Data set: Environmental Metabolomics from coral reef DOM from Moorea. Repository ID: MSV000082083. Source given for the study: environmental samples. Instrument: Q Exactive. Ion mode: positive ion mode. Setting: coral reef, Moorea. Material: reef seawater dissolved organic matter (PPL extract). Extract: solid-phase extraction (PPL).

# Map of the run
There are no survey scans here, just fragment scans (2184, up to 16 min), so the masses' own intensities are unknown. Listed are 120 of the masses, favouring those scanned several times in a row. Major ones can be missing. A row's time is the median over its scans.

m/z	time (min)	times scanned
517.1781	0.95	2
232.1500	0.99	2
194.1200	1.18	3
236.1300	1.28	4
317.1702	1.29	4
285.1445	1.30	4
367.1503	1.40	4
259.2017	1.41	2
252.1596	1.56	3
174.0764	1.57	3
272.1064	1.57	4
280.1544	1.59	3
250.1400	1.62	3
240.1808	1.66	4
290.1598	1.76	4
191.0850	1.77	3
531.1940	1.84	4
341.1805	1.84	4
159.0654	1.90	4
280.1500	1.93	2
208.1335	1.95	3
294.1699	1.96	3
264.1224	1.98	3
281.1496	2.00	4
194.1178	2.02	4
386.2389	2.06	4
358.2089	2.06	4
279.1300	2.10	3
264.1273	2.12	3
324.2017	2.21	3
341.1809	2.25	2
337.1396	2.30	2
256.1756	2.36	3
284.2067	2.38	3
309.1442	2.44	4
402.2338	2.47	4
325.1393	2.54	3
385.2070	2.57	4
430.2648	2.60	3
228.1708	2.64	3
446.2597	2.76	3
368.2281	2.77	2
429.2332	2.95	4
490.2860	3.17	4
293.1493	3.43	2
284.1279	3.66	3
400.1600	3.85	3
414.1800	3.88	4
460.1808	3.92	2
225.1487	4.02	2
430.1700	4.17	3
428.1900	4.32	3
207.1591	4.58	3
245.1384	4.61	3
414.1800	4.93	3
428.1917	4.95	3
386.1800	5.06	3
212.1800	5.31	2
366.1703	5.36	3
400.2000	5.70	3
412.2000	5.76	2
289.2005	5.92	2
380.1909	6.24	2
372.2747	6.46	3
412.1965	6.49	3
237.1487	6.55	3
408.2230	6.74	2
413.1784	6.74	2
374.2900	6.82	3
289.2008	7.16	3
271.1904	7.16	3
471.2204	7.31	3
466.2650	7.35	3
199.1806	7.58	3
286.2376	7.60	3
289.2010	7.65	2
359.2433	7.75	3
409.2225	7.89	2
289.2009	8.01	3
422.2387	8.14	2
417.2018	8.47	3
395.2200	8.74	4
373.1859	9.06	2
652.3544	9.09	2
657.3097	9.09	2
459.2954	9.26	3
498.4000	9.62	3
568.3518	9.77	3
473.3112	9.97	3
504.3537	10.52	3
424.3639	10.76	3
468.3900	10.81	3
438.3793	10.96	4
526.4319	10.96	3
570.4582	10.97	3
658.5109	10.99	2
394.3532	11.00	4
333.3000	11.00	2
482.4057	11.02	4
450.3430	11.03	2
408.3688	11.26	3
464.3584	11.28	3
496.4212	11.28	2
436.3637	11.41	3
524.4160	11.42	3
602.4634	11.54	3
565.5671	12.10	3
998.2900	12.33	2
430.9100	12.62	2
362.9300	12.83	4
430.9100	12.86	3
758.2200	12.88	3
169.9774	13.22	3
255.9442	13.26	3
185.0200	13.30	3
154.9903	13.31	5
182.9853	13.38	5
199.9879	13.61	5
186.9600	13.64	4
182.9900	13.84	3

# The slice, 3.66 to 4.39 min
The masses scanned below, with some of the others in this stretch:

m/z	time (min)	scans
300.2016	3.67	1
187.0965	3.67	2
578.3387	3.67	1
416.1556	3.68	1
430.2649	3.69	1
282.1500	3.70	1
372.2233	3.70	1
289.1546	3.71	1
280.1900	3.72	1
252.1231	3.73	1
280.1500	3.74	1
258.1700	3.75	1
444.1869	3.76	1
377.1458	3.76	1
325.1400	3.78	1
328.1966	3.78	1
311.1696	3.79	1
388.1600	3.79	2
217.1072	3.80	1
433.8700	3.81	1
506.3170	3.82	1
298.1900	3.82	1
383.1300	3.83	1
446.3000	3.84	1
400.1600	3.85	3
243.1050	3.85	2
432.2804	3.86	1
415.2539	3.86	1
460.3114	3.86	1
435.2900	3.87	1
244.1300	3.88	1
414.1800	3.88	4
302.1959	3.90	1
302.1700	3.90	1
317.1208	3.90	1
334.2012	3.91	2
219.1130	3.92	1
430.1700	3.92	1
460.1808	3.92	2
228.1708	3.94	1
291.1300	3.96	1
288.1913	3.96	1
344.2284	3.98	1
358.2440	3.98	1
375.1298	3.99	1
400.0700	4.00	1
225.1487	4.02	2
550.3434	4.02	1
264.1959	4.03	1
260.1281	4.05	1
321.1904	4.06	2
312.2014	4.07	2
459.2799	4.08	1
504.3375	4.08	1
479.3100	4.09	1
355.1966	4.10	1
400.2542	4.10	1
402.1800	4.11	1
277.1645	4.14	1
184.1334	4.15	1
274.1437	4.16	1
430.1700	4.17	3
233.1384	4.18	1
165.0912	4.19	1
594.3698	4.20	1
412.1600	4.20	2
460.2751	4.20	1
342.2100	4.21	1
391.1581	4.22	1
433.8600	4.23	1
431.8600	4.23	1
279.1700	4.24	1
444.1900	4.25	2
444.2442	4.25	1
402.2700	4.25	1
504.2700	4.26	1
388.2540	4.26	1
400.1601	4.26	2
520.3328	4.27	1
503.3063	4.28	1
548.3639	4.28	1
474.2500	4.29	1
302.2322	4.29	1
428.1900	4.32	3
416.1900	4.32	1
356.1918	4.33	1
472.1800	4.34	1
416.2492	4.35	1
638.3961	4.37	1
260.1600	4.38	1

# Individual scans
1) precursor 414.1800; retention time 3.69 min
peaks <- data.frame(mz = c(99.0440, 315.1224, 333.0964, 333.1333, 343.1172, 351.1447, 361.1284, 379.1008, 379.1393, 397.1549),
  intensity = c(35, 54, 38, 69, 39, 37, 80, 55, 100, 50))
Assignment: Likely metal adduct ion.

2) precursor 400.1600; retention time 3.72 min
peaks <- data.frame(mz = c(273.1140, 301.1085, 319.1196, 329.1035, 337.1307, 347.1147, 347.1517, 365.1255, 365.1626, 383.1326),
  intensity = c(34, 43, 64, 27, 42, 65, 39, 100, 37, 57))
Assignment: Precursor loses NH3 to 383.1326. Ion formula C18H26NO9+; adduct and structure open. This scan alone may not settle the call.

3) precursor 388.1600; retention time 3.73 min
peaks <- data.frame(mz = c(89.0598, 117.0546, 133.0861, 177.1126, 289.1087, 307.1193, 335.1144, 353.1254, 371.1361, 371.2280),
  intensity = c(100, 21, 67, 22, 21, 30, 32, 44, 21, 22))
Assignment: C17H26NO9+; most likely C17H22O9 as [M+NH4]+. No structure assigned.

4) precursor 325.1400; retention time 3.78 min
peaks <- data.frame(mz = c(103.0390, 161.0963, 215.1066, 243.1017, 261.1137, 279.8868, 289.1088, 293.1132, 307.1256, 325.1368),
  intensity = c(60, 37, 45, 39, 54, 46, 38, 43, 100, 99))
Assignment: Precursor loses CH4O to 293.1132. Ion formula C15H21N2O6+; adduct and structure open. This scan alone may not settle the call.

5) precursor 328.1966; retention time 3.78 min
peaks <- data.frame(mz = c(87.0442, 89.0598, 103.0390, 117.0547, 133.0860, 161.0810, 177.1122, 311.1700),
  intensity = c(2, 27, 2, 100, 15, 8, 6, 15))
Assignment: Precursor loses NH3 to 311.1700. [M+NH4]+ of C13H26O8, probably COC(=O)COCCOCCOCCOCCOCCO.
Structure candidates for C13H26O8 [M+NH4]+, most likely first:
0.73 COC(=O)COCCOCCOCCOCCOCCO
0.27 none of these

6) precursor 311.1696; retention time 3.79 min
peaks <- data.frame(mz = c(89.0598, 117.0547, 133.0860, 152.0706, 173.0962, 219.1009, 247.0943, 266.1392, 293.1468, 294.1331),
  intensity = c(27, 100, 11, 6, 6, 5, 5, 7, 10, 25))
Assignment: Comes out with scan 5, and together they fit one molecule, C13H26O8, as [M+NH4]+ there and [M+H]+ here. [M+H]+ of C13H26O8; a weak lead is COC(=O)COCCOCCOCCOCCOCCO or something close to it.
Structure candidates for C13H26O8 [M+H]+, most likely first:
0.21 COC(=O)COCCOCCOCCOCCOCCO
0.79 none of these

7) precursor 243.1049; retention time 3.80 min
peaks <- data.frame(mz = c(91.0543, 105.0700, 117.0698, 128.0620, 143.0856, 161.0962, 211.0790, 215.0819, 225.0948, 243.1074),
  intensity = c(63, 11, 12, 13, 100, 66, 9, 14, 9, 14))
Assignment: C12H19O3S+; most likely C12H18O3S as [M+H]+. No structure assigned. Class: Benzene and substituted derivatives.

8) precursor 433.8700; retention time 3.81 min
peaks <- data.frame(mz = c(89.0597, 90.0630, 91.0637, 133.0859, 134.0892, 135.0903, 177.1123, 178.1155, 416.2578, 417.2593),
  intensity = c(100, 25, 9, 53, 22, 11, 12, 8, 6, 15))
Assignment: Likely inorganic or metal-containing ion. This scan alone may not settle the call.

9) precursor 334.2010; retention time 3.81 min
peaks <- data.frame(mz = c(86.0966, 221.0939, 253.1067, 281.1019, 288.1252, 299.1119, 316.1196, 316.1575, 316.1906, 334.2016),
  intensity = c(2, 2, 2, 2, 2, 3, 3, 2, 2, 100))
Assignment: Precursor loses H2O to 316.1906. Ion formula C19H28NO4+; adduct and structure open. This scan alone may not settle the call.

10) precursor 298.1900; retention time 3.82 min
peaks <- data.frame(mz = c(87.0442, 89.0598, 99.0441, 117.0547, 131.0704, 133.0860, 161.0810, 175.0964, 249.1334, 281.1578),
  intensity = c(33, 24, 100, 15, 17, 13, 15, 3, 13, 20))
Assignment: Small ions: 133.0860 C6H13O3+, 89.0598 C4H9O2+, 87.0442 C4H7O2+.

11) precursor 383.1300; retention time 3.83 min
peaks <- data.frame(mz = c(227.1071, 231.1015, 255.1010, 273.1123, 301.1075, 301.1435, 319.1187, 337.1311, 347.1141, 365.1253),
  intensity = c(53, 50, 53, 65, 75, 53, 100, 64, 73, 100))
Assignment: Likely calcium adduct ion: CaC18H28O4Cl+.

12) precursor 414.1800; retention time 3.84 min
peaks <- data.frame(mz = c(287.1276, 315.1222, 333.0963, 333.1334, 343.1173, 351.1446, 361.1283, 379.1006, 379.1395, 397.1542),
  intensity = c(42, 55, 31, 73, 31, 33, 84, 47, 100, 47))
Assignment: Likely metal adduct ion.

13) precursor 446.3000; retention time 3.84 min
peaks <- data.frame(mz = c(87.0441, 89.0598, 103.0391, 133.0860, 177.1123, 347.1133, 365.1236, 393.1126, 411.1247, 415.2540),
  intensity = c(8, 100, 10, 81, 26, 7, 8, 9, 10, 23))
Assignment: Small ions: 133.0860 C6H13O3+, 103.0391 C4H7O3+, 89.0598 C4H9O2+, 87.0441 C4H7O2+.

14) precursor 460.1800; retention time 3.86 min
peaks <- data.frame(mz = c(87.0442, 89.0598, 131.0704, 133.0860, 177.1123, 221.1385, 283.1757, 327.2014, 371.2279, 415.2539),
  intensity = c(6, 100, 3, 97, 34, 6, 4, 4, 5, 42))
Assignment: Peaks explained: 221.1385 C10H21O5+, 177.1123 C8H17O4+, 133.0860 C6H13O3+, 89.0598 C4H9O2+, 87.0442 C4H7O2+. Ion formula probably C20H30NO11+.
Structure candidates for C20H26O11 [M+NH4]+, most likely first:
0.14 Yadanziolide B, CC1=CC(=O)C(O)C2(C)C1C(O)C1OC(=O)C(O)C3(O)C4(CO)OCC13C2C(O)C4O
0.86 none of these

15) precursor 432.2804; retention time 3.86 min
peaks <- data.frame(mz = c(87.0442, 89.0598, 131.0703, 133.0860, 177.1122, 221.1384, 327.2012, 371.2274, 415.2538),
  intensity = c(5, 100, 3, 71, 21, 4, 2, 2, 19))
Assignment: Precursor loses NH3 to 415.2538. Assigned product ions: 133.0860 C6H13O3+, 89.0598 C4H9O2+. [M+NH4]+ of C18H38O10, probably Nonaethylene glycol, OCCOCCOCCOCCOCCOCCOCCOCCOCCO. Class: Organooxygen compounds.
Structure candidates for C18H38O10 [M+NH4]+, most likely first:
0.88 Nonaethylene glycol, OCCOCCOCCOCCOCCOCCOCCOCCOCCO
0.12 none of these

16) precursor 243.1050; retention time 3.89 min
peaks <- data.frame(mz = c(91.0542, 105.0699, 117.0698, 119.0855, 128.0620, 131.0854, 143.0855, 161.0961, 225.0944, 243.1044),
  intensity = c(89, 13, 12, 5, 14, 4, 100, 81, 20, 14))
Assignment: Precursor loses H2O to 225.0944. C12H19O3S+; most likely C12H18O3S as [M+H]+. No structure assigned. Class: Benzene and substituted derivatives.

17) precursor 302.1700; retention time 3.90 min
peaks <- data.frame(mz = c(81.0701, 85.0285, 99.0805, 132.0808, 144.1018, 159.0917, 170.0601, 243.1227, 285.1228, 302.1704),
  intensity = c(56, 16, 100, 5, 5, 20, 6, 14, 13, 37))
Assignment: Small ions: 159.0917 C10H11N2+, 132.0808 C9H10N+, 99.0805 C6H11O+, 85.0285 C4H5O2+, 81.0701 C6H9+.

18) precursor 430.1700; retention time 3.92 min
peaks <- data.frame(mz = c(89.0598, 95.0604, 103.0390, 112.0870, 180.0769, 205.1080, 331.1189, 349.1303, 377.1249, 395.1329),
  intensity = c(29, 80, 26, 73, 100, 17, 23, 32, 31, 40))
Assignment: Precursor loses H2O + NH3 to 395.1329. Ion formula C19H28NO10+; adduct and structure open. This scan alone may not settle the call.

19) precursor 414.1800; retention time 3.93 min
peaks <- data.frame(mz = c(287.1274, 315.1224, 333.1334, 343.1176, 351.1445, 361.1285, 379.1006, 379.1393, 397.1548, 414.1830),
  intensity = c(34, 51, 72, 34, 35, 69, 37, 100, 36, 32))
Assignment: Likely metal adduct ion.

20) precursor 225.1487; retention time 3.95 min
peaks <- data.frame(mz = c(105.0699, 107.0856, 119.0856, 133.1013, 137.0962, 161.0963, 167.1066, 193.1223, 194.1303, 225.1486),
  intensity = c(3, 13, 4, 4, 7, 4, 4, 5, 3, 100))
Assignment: Precursor loses CH4O to 193.1223. Small ions: 137.0962 C9H13O+, 133.1013 C10H13+, 119.0856 C9H11+, 107.0856 C8H11+, 105.0699 C8H9+.

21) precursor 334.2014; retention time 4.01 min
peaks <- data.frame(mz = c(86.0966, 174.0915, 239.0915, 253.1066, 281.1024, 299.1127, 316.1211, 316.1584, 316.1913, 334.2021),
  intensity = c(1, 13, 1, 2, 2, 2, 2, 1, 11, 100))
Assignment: Precursor loses H2O to 316.1913. C19H28NO4+; most likely C19H27NO4 as [M+H]+. No structure assigned.

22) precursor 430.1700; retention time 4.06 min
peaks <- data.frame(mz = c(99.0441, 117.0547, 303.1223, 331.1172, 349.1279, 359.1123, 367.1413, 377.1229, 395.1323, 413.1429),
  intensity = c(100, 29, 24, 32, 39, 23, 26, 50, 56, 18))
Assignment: C19H28NO10+; most likely C19H24O10 as [M+NH4]+. No structure assigned.

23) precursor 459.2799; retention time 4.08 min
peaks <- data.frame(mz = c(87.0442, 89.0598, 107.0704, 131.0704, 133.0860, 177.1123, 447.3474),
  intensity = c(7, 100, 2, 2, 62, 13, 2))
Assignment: Assigned product ions: 177.1123 C8H17O4+, 133.0860 C6H13O3+, 89.0598 C4H9O2+. C20H42O11, seen as [M+H]+; assigned to decaethylene glycol, OCCOCCOCCOCCOCCOCCOCCOCCOCCOCCO. Class: Organooxygen compounds.
Structure candidates for C20H42O11 [M+H]+, most likely first:
0.92 decaethylene glycol, OCCOCCOCCOCCOCCOCCOCCOCCOCCOCCO
0.08 none of these

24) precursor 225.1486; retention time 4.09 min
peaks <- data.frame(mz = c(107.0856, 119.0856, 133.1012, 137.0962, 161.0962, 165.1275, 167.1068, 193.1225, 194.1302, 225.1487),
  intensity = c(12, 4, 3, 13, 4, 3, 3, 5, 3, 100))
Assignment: Ion formula C13H21O3+; adduct and structure open.

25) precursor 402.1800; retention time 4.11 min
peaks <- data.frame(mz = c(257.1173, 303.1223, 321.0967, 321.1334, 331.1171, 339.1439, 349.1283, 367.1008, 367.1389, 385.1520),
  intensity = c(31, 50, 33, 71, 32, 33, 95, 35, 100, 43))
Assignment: Likely calcium adduct ion: CaC17H32NO7+.

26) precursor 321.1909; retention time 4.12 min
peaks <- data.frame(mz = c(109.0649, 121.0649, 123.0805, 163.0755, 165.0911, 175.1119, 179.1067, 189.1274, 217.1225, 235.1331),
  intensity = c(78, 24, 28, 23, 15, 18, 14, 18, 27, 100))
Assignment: Small ions: 121.0649 C8H9O+, 109.0649 C7H9O+. Tentative formulas, best first: C15H29O7+, score 0.51. Top candidate: [M+H]+ of C15H28O7.

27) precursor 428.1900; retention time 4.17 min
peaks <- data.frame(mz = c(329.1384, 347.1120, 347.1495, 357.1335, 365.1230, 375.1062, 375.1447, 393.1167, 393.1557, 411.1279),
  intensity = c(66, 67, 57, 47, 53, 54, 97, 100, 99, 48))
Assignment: Peaks explained: 393.1557 C20H25O8+, 375.1447 C20H23O7+. C20H30NO9+; most likely C20H26O9 as [M+NH4]+. No structure assigned.

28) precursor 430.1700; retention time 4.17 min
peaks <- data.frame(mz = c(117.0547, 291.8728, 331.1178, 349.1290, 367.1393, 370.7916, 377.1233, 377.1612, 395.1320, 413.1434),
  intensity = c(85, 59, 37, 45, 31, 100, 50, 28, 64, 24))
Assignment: Precursor loses NH3 to 413.1434, H2O + NH3 to 395.1320. C19H28NO10+; most likely C19H24O10 as [M+NH4]+. No structure assigned.

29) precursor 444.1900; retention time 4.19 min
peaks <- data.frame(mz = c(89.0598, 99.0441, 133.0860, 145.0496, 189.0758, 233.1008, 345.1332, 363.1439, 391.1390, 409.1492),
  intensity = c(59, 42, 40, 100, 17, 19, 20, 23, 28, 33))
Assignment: Tentative formulas, best first: C19H31N3O7P+, score 0.51; C20H31ClN3O6+, score 0.14. Top candidate: [M+H]+ of C19H30N3O7P. Under C19H31N3O7P+: assigned product ions: 145.0496 C6H9O4+, 133.0860 C6H13O3+, 99.0441 C5H7O2+, 89.0598 C4H9O2+.

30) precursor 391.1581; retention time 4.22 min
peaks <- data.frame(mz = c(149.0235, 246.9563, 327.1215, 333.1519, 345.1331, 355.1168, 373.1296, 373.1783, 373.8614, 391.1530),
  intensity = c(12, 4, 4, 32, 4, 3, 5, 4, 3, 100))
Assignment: No annotation.

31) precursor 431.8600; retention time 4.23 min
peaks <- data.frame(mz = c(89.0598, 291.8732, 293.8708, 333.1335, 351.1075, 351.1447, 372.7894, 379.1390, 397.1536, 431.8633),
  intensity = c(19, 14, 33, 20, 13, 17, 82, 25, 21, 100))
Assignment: Small ions: 89.0598 C4H9O2+.

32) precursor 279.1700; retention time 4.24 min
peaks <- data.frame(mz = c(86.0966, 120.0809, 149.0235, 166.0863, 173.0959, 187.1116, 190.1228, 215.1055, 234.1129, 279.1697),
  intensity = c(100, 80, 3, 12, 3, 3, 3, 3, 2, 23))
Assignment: [M+H]+ of C15H22N2O3; a weak lead is H-Leu-Phe-OH, CC(C)CC(N)C(=O)NC(Cc1ccccc1)C(=O)O or something close to it. Class: Carboxylic acids and derivatives.
Structure candidates for C15H22N2O3 [M+H]+, most likely first:
0.22 H-Leu-Phe-OH, CC(C)CC(N)C(=O)NC(Cc1ccccc1)C(=O)O
0.07 H-Ile-Phe, CCC(C)C(N)C(=O)NC(Cc1ccccc1)C(=O)O
0.71 none of these

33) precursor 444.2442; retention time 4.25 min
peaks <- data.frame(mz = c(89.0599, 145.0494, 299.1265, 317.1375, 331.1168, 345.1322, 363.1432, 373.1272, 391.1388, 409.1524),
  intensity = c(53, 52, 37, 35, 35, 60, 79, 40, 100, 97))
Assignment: Ion formula C18H38NO11+; adduct and structure open. This scan alone may not settle the call. Much of the strong signal is not assigned to this ion.

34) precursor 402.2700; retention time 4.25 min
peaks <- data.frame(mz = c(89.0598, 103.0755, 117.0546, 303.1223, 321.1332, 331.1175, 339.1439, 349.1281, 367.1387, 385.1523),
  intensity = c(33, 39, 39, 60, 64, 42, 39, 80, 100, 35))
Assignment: C17H40NO9+; most likely C17H36O9 as [M+NH4]+. No structure assigned. Much of the strong signal is not assigned to this ion.

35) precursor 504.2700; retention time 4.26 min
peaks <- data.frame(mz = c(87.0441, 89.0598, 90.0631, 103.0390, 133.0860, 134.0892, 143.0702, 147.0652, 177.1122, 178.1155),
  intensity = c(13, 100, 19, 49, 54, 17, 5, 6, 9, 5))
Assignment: Small ions: 147.0652 C6H11O4+, 133.0860 C6H13O3+, 103.0390 C4H7O3+, 89.0598 C4H9O2+, 87.0441 C4H7O2+. Tentative formulas, best first: C22H44NNaO8P+, score 0.28.

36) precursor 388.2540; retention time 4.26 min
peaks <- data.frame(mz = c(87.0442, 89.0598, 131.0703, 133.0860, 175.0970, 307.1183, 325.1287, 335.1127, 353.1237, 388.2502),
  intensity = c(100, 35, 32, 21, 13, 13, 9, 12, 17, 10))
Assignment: [M+NH4]+ of C16H34O9; a weak lead is COC(COCCOCCOCCOCCOCCOCCO)OC or something close to it. Class: Organooxygen compounds.

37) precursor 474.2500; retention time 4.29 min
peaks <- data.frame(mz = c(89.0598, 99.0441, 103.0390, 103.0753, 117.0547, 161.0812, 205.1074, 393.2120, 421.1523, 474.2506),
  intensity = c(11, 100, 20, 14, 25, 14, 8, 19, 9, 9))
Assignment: Small ions: 161.0812 C7H13O4+, 117.0547 C5H9O3+, 103.0753 C5H11O2+, 103.0390 C4H7O3+, 99.0441 C5H7O2+. Tentative formulas, best first: C26H36NO7+, score 0.11.

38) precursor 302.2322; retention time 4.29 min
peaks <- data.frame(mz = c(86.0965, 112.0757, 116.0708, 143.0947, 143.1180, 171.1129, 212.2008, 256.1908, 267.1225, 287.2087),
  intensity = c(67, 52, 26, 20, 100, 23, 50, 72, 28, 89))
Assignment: Precursor loses C2H6O to 256.1908. Small ions: 116.0708 C5H10NO2+, 112.0757 C6H10NO+, 86.0965 C5H12N+.

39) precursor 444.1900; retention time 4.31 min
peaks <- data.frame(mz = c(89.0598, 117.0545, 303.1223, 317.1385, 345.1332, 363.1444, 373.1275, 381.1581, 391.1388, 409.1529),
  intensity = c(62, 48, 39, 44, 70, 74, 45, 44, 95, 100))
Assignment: Precursor loses H2O + NH3 to 409.1529. Small ions: 117.0545 C5H9O3+, 89.0598 C4H9O2+.

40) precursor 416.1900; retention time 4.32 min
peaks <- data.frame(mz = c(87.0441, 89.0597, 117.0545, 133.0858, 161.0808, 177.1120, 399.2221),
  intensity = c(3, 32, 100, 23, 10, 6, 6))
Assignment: Ion formula probably C19H30NO9+.
Structure candidates for C19H26O9 [M+NH4]+, most likely first:
0.31 COC(=O)COCCOCCOCCOCCOC(=O)C(=O)c1ccccc1
0.69 none of these

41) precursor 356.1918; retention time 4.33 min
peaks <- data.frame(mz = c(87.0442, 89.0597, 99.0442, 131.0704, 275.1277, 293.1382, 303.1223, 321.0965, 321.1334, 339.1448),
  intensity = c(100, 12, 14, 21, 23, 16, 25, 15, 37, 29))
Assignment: Ion formula probably C14H30NO9+. This scan alone may not settle the call.

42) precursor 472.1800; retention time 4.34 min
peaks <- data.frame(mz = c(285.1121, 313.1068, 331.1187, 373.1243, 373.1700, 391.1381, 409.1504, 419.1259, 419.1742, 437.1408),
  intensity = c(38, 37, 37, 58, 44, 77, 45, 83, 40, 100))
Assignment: Ion formula C21H30NO11+; adduct and structure open.

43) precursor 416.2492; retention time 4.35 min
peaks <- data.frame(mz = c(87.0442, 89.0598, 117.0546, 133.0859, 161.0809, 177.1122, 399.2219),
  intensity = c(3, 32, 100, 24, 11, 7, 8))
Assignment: [M+NH4]+ of C17H34O10; a weak lead is COC(=O)COCCOCCOCCOCCOCCOCCOCCO or something close to it.
Structure candidates for C17H34O10 [M+NH4]+, most likely first:
0.38 COC(=O)COCCOCCOCCOCCOCCOCCOCCO
0.62 none of these

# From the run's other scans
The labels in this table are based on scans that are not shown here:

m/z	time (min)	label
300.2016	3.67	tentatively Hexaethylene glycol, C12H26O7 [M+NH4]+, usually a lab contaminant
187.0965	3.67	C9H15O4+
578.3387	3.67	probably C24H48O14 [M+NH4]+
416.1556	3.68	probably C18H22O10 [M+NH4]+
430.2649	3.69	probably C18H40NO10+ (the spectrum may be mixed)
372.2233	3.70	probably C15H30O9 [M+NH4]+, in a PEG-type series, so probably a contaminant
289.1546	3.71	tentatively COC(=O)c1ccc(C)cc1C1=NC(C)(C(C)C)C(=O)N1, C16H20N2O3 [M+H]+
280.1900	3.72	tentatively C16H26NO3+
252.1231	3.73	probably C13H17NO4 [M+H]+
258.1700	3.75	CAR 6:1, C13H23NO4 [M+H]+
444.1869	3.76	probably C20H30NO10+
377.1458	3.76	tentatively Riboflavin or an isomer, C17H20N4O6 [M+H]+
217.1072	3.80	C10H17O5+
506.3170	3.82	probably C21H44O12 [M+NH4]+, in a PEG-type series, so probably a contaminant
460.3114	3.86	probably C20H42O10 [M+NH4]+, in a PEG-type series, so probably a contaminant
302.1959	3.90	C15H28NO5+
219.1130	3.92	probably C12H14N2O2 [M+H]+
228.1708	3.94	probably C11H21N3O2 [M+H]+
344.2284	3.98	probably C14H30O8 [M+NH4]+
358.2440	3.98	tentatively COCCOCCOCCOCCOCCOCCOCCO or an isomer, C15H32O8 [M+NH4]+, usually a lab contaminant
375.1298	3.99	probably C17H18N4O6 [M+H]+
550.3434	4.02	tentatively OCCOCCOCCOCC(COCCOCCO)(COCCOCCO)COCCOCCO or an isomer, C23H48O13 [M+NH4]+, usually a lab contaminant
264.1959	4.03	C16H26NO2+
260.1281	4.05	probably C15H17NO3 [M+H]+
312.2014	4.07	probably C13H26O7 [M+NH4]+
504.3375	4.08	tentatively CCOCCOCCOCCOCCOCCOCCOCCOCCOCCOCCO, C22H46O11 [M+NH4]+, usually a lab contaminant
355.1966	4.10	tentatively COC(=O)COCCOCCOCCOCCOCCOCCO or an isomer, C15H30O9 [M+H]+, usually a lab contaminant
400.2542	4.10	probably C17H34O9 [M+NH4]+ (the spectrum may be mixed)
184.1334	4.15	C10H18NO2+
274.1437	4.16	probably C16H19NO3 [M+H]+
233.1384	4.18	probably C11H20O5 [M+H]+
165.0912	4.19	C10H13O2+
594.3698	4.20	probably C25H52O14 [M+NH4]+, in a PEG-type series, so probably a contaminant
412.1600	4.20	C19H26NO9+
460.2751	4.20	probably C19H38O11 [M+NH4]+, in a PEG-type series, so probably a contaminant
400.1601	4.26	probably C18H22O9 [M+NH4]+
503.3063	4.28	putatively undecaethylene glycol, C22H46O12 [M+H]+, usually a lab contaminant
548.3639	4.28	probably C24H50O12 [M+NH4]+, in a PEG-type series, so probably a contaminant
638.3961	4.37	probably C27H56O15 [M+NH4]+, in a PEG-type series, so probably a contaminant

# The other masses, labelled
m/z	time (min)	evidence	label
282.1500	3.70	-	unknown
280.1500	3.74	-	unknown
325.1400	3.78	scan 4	probably C15H21N2O6+
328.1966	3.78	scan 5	likely COC(=O)COCCOCCOCCOCCOCCO, C13H26O8 [M+NH4]+, usually a lab contaminant
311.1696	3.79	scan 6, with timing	probably [M+H]+ of the molecule that gives 328.1966 (likely COC(=O)COCCOCCOCCOCCOCCO), usually a lab contaminant
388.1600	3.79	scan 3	probably C17H22O9 [M+NH4]+
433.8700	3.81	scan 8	probably an inorganic or metal-containing ion
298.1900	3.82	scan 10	unknown
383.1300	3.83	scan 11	probably a calcium adduct ion
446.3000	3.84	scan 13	unknown
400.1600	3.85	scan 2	probably C18H26NO9+
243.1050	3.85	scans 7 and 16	probably C12H18O3S [M+H]+
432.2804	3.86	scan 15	likely Nonaethylene glycol, C18H38O10 [M+NH4]+, usually a lab contaminant
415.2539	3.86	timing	probably [M+H]+ of the molecule that gives 432.2804 (likely Nonaethylene glycol), usually a lab contaminant
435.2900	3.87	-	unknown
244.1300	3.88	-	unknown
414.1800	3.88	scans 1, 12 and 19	probably a metal adduct ion
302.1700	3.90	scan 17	unknown
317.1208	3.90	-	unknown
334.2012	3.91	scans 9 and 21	probably C19H27NO4 [M+H]+
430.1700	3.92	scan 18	probably C19H28NO10+
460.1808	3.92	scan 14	tentatively C20H30NO11+
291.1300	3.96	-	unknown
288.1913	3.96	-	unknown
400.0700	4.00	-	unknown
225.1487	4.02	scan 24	C13H21O3+
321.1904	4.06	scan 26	unknown
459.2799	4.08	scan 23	decaethylene glycol, C20H42O11 [M+H]+, usually a lab contaminant
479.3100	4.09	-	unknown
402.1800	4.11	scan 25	probably a calcium adduct ion
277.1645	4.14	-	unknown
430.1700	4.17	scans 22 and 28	probably C19H24O10 [M+NH4]+
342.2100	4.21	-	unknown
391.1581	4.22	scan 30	unknown
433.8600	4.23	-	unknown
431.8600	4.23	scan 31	unknown
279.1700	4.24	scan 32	tentatively H-Leu-Phe-OH or an isomer, C15H22N2O3 [M+H]+
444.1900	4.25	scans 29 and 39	unknown
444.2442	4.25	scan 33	probably C18H38NO11+ (the spectrum may be mixed)
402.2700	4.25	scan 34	probably C17H36O9 [M+NH4]+ (the spectrum may be mixed)
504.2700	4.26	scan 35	unknown
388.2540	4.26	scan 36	tentatively COC(COCCOCCOCCOCCOCCOCCO)OC or an isomer, C16H34O9 [M+NH4]+, usually a lab contaminant
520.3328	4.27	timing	probably [M+NH4]+ of the molecule that gives 503.3063 (putatively undecaethylene glycol), usually a lab contaminant
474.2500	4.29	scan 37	unknown
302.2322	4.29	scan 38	unknown
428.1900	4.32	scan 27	probably C20H26O9 [M+NH4]+
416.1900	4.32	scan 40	tentatively C19H30NO9+
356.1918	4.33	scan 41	tentatively C14H30NO9+
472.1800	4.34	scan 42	C21H30NO11+
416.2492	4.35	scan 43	tentatively COC(=O)COCCOCCOCCOCCOCCOCCOCCO or an isomer, C17H34O10 [M+NH4]+, usually a lab contaminant
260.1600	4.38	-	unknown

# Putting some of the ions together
- At 3.78 min, 2 masses probably come from one molecule, likely COC(=O)COCCOCCOCCOCCOCCO (C13H26O8), usually a lab contaminant: 328.1966 [M+NH4]+ and 311.1696 [M+H]+.
- At 3.86 min, 2 masses probably come from one molecule, likely Nonaethylene glycol (C18H38O10), usually a lab contaminant: 432.2804 [M+NH4]+ and 415.2539 [M+H]+.
- At 4.28 min, 2 masses probably come from one molecule, putatively undecaethylene glycol (C22H46O12), usually a lab contaminant: 503.3063 [M+H]+ and 520.3328 [M+NH4]+.